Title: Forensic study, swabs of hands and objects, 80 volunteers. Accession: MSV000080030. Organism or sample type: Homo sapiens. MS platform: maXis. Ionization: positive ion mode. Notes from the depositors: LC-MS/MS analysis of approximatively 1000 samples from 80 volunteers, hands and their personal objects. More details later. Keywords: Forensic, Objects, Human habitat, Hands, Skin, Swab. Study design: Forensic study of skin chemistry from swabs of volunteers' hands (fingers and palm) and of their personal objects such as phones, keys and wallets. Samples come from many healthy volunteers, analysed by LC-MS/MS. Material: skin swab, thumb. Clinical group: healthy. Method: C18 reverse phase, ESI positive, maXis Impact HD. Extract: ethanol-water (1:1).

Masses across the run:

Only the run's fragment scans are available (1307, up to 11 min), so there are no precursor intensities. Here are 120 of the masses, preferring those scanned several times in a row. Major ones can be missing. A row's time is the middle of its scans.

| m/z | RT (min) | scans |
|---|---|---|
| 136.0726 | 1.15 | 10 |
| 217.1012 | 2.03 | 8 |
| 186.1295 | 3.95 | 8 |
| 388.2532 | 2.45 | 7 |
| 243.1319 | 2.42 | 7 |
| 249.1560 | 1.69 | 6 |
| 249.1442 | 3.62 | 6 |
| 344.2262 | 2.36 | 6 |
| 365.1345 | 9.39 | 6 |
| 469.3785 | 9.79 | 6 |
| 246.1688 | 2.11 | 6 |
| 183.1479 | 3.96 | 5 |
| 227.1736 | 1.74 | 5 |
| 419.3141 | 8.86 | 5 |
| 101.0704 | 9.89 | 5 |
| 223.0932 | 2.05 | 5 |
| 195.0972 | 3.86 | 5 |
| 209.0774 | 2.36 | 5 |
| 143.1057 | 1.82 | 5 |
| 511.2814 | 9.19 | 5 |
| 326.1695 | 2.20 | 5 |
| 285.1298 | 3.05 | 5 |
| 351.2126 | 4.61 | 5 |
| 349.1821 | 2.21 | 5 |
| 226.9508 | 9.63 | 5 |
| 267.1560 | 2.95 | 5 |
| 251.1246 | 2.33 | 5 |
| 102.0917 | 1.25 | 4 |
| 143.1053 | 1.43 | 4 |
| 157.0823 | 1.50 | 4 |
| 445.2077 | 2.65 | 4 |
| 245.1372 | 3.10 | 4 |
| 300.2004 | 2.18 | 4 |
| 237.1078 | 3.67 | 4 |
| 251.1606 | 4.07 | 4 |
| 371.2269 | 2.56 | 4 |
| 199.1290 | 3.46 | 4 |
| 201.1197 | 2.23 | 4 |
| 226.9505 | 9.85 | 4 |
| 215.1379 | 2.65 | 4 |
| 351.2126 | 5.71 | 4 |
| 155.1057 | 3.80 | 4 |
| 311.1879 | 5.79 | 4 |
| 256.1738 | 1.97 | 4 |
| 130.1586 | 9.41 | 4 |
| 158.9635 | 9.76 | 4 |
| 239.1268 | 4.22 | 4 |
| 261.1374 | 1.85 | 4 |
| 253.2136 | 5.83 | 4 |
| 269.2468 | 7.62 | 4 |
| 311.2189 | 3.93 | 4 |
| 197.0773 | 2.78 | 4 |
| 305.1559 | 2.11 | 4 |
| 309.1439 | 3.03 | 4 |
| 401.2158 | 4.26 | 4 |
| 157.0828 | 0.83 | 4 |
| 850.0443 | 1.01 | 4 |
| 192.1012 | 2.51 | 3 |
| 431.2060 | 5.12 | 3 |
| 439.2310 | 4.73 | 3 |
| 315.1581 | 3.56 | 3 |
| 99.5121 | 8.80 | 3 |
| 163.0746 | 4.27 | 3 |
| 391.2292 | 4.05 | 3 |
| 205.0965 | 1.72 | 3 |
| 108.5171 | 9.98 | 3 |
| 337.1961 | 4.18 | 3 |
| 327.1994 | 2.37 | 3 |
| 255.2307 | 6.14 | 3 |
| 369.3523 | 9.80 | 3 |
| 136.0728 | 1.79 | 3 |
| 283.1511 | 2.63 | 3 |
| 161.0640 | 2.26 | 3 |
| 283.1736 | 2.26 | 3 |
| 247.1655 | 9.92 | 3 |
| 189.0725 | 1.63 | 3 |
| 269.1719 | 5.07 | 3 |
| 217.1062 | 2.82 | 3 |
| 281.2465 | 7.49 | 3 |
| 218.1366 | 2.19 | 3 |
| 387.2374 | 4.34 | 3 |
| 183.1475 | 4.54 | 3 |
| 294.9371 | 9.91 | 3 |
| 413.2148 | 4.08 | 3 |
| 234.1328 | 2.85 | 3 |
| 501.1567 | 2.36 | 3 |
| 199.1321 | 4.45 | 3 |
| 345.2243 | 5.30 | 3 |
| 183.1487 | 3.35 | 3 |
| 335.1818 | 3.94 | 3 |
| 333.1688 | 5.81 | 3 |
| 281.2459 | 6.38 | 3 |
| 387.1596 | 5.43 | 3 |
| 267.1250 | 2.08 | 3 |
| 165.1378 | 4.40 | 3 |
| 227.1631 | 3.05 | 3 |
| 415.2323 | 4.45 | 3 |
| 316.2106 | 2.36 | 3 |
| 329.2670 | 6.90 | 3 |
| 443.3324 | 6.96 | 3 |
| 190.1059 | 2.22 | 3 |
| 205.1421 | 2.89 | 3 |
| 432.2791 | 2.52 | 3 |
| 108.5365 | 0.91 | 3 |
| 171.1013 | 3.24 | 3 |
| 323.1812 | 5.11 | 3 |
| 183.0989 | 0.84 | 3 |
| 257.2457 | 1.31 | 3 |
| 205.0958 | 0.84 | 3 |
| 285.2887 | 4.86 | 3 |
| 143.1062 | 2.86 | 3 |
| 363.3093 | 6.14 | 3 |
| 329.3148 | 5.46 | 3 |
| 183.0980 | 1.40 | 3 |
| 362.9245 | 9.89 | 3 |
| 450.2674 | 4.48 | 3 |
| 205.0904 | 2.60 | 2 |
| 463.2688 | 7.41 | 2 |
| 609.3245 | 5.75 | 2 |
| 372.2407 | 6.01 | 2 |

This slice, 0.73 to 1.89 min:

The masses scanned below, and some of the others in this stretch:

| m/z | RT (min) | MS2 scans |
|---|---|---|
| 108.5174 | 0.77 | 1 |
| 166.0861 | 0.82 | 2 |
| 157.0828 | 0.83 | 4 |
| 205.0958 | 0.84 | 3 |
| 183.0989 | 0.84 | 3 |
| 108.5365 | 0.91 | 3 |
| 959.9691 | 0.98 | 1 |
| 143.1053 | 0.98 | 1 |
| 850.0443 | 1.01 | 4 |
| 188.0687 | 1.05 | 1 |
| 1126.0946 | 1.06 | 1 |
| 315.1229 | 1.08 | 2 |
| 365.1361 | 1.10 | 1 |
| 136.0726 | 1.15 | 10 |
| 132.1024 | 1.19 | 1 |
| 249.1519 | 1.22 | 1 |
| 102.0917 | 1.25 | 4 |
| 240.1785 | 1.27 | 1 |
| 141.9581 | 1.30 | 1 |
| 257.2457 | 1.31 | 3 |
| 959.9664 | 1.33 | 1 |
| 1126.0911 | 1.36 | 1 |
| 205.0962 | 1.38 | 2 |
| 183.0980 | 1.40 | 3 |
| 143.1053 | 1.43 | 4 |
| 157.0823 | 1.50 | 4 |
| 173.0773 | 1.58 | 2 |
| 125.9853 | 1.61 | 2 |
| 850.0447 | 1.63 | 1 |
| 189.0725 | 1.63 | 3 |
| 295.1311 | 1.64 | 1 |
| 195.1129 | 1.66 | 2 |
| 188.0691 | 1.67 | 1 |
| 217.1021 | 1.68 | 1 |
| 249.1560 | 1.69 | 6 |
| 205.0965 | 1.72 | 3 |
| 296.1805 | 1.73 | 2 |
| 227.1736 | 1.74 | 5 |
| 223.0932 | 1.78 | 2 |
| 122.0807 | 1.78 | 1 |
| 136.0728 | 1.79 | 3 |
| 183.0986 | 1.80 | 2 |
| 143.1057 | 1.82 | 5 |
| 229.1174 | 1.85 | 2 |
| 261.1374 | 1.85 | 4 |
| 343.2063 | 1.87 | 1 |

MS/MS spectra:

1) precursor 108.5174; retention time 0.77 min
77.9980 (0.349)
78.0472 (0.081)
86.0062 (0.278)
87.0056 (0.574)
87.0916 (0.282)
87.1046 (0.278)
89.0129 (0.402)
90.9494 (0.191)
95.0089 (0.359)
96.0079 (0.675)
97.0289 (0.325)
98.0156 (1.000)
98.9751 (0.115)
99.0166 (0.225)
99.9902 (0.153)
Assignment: No confident formula. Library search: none.

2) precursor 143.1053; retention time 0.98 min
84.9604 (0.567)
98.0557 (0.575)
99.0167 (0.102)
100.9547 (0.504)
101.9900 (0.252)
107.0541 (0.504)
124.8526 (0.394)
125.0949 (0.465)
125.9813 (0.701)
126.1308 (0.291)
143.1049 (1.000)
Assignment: Ion formula C8H15O2+; adduct and structure open. A better scan would help confirm this. Much of the strong signal is not assigned to this ion.

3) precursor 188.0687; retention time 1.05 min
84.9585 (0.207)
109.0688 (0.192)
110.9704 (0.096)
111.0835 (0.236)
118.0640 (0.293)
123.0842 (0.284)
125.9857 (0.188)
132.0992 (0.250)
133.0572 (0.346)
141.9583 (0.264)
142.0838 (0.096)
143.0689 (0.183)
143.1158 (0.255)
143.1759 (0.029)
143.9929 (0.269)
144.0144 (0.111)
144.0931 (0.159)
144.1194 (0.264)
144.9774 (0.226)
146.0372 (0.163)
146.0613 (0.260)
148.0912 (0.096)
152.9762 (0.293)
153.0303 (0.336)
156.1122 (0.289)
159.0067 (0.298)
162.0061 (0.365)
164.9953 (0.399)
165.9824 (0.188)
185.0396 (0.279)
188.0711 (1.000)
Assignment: Best ion formula, uncertain: C11H10NO2+. A better scan would help confirm this. Much of the strong signal is not assigned to this ion.

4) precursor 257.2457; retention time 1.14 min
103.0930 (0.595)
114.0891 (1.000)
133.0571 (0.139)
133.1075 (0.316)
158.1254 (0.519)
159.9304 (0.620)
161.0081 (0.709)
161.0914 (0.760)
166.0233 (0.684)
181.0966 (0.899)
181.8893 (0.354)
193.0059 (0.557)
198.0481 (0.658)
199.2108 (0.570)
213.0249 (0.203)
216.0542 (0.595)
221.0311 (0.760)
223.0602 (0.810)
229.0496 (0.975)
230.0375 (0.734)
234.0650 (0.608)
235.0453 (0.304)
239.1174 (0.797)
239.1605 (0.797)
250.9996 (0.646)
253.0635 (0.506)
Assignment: No confident formula. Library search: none.

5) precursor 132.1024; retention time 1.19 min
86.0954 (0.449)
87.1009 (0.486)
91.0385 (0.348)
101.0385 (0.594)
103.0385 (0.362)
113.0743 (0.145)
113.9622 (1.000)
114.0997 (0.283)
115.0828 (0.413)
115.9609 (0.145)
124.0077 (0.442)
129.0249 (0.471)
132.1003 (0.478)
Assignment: Best ion formula, uncertain: C6H14NO2+. A better scan would help confirm this. Much of the strong signal is not assigned to this ion.

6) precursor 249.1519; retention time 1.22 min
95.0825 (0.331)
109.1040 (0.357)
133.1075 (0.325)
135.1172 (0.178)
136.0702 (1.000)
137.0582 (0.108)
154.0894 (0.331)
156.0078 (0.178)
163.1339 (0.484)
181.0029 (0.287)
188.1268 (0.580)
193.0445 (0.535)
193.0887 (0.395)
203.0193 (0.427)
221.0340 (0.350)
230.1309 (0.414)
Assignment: Neutral losses: C4H8 to 193.0887. No confident formula. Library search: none.

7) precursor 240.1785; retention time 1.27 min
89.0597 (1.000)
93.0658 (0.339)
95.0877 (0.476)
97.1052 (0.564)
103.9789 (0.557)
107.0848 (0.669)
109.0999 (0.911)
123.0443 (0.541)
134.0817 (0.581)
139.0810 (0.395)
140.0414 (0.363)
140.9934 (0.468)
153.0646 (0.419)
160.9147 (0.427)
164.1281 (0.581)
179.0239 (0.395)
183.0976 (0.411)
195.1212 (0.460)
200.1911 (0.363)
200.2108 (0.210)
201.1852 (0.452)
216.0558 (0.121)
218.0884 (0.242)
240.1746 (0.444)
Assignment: Neutral losses: C2H7N to 195.1212. Fragments with one fitting formula: 164.1281 C7H18NO3+, 107.0848 C8H11+. No confident formula. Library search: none.

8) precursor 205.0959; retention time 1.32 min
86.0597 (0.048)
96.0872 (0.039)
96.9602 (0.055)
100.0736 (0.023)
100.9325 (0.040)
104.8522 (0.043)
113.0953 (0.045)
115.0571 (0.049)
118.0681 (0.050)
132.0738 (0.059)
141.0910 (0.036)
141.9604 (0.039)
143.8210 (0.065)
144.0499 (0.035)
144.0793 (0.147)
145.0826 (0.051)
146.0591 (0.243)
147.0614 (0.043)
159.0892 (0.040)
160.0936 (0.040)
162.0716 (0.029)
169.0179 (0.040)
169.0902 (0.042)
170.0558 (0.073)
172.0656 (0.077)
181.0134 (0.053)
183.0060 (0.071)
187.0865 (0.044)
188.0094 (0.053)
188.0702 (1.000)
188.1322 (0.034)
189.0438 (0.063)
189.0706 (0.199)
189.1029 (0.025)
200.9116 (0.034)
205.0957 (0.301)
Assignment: C11H13N2O2+; most likely C11H12N2O2 as [M+H]+. No structure assigned. Estimated probability 0.90.
Fragment ions: 205.0957 C11H13N2O2+ (precursor); 188.0702 C11H10NO2+ loss of NH3; 187.0865 C11H11N2O+ loss of H2O; 146.0591 C9H8NO+ loss of C2H5NO; 144.0793 C10H10N+ loss of CH3NO2; 86.0597 C4H8NO+ loss of C7H5NO
Possible structures for C11H12N2O2 [M+H]+ (probability): Tryptophan, NC(Cc1c[nH]c2ccccc12)C(=O)O (0.24); 2-(1H-indol-3-ylmethylamino)acetic acid, O=C(O)CNCc1c[nH]c2ccccc12 (0.03); none of these (0.73)

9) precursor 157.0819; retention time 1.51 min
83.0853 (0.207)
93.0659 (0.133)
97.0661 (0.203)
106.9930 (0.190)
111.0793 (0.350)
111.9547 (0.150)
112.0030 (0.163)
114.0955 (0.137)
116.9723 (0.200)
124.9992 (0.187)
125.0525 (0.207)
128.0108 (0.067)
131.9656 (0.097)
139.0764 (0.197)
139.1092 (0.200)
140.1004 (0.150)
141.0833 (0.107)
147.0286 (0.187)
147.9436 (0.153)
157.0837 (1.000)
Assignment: Best ion formula, uncertain: C6H14NaO3+. This spectrum alone may not be enough to confirm it. Much of the strong signal is not assigned to this ion.

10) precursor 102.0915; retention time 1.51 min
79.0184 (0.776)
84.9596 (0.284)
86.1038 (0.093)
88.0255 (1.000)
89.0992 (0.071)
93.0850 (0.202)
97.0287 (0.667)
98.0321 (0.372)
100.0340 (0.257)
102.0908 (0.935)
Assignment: Ion formula C5H12NO+; adduct and structure open. Much of the strong signal is not assigned to this ion.

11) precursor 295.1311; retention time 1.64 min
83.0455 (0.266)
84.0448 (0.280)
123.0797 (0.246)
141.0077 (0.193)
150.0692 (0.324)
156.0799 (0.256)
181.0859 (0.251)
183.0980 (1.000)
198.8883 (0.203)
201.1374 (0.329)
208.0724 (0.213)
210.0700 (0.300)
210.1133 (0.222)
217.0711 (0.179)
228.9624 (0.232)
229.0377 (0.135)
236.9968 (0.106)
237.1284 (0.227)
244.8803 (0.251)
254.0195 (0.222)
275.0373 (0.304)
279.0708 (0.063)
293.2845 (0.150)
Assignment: Fragments with one fitting formula: 156.0799 C11H10N+, 84.0448 C4H6NO+. Possible markers: 84.0448 (glutamate or glutamine fragment). No confident formula. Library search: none.

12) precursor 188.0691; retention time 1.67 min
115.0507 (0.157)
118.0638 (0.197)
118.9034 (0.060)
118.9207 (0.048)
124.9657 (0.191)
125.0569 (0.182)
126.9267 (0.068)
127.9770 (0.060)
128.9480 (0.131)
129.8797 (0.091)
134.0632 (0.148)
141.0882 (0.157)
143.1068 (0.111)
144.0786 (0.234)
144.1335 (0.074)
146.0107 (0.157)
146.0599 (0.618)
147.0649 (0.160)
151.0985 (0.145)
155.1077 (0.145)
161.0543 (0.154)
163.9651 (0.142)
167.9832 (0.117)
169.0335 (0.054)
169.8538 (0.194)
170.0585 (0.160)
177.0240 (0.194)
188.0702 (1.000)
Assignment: Best ion formula, uncertain: C11H10NO2+. Much of the strong signal is not assigned to this ion.

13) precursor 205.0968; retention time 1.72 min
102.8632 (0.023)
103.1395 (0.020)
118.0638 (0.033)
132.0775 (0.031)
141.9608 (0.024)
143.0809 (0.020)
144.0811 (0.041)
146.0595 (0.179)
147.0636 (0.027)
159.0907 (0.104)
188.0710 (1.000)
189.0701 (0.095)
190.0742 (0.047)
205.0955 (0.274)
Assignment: Level 3: C11H12N2O2 | [M+H]+ | Tryptophan or isomer | NC(Cc1c[nH]c2ccccc12)C(=O)O The spectrum does not separate it from O=C(O)CNCc1c[nH]c2ccccc12. Class: Organoheterocyclic compounds > Indoles and derivatives.
Fragment ions: 205.0955 C11H13N2O2+ (precursor); 188.0710 C11H10NO2+ loss of NH3; 159.0907 C10H11N2+ loss of CH2O2; 146.0595 C9H8NO+ loss of C2H5NO; 144.0811 C10H10N+ loss of CH3NO2; 118.0638 C8H8N+ loss of C3H5NO2

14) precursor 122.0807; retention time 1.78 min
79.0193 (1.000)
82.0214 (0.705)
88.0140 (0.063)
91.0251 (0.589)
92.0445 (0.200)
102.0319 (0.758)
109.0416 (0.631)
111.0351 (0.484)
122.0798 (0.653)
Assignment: Best ion formula, uncertain: C4H12NO3+. Much of the strong signal is not assigned to this ion.

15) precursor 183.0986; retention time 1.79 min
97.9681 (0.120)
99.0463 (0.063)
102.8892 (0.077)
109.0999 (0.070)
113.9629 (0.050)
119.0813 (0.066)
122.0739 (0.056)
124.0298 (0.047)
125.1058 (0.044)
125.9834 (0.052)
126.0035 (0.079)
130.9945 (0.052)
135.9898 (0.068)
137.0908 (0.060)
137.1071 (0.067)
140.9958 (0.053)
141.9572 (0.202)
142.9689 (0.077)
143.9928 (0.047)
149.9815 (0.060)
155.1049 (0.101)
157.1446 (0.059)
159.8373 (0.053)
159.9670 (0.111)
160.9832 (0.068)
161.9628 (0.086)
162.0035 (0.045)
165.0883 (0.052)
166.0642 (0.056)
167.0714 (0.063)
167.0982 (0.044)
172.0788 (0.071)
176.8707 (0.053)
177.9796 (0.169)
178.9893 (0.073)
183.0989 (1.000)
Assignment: Neutral losses: H2O to 165.0883, CO to 155.1049. Fragments with one fitting formula: 137.1071 C8H13N2+. No confident formula. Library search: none.

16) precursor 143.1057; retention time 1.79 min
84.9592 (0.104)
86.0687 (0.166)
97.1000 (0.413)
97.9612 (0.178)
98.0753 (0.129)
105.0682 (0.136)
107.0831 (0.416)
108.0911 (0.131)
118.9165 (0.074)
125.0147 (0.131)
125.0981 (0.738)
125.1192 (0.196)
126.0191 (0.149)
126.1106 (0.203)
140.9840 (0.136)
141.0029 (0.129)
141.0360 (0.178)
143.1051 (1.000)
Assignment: Best ion formula, uncertain: C8H15O2+.

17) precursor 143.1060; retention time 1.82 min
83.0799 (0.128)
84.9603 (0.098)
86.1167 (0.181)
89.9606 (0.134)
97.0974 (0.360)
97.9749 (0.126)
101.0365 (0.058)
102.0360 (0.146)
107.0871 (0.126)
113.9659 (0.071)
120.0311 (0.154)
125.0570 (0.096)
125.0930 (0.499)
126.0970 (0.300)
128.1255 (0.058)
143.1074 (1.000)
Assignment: C8H15O2+; most likely C8H14O2 as [M+H]+. No structure assigned.

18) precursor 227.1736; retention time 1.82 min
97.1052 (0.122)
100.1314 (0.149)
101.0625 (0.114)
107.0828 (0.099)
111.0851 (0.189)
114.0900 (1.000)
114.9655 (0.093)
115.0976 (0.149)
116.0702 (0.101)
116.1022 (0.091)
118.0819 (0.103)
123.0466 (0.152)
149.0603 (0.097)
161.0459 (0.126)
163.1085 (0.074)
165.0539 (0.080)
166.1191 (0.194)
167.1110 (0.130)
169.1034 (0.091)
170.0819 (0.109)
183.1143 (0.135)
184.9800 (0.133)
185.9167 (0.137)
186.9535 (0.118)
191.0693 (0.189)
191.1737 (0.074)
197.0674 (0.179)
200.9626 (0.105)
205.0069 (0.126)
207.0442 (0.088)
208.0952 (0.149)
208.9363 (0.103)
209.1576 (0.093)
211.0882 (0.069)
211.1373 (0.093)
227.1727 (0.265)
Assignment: Best ion formula, uncertain: C12H23N2O2+. A better scan would help confirm this. Much of the strong signal is not assigned to this ion.

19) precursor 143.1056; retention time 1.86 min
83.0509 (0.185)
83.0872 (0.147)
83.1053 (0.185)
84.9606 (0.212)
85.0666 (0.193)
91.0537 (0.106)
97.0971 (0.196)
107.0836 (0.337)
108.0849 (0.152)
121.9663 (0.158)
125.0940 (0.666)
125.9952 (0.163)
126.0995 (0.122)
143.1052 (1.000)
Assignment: C8H15O2+; most likely C8H14O2 as [M+H]+. No structure assigned.

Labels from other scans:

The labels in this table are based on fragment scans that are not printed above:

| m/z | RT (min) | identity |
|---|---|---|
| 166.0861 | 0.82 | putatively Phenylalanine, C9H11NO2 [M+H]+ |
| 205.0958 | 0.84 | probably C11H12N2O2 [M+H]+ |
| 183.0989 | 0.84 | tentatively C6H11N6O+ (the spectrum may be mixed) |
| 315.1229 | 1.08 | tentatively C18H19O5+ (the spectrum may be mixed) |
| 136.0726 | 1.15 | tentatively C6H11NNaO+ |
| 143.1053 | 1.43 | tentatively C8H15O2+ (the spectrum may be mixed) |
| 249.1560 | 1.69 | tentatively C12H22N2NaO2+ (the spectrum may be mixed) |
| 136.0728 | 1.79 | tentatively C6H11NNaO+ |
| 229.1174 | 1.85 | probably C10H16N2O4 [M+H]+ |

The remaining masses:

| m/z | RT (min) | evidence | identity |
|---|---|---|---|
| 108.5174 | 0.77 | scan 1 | unlabelled |
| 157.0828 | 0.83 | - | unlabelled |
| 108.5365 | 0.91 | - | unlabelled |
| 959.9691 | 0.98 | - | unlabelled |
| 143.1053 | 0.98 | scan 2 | probably C8H15O2+ (the spectrum may be mixed) |
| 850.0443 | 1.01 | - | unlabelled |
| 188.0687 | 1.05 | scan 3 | tentatively C11H10NO2+ (the spectrum may be mixed) |
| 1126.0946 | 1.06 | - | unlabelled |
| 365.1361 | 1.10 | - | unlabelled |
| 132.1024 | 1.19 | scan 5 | tentatively C6H14NO2+ (the spectrum may be mixed) |
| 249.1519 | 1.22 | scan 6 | unlabelled |
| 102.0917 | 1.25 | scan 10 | probably C5H12NO+ (the spectrum may be mixed) |
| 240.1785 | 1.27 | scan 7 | unlabelled |
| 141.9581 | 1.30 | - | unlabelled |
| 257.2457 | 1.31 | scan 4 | unlabelled |
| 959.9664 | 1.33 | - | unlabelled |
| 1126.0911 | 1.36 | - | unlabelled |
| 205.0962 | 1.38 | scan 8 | probably C11H12N2O2 [M+H]+ |
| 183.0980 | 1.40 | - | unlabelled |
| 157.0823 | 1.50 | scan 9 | tentatively C6H14NaO3+ (the spectrum may be mixed) |
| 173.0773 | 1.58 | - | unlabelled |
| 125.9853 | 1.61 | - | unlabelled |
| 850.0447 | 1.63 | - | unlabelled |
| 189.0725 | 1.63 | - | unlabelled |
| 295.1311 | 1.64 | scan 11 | unlabelled |
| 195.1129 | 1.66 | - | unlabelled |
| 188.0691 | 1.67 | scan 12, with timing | probably [M+H-NH3]+ of the molecule that gives 205.0965 (tentatively Tryptophan or an isomer) |
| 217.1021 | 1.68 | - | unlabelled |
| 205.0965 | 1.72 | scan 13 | tentatively Tryptophan or an isomer, C11H12N2O2 [M+H]+ |
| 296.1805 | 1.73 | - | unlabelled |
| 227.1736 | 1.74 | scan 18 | tentatively C12H23N2O2+ (the spectrum may be mixed) |
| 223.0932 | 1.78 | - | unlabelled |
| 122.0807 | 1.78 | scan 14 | tentatively C4H12NO3+ (the spectrum may be mixed) |
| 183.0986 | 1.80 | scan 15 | unlabelled |
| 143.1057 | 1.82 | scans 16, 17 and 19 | probably C8H14O2 [M+H]+ |
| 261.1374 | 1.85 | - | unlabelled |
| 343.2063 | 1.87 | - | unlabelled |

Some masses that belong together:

- At 1.72 min, 2 masses probably come from one molecule, tentatively Tryptophan or an isomer (C11H12N2O2): 205.0965 [M+H]+ and 188.0691 [M+H-NH3]+.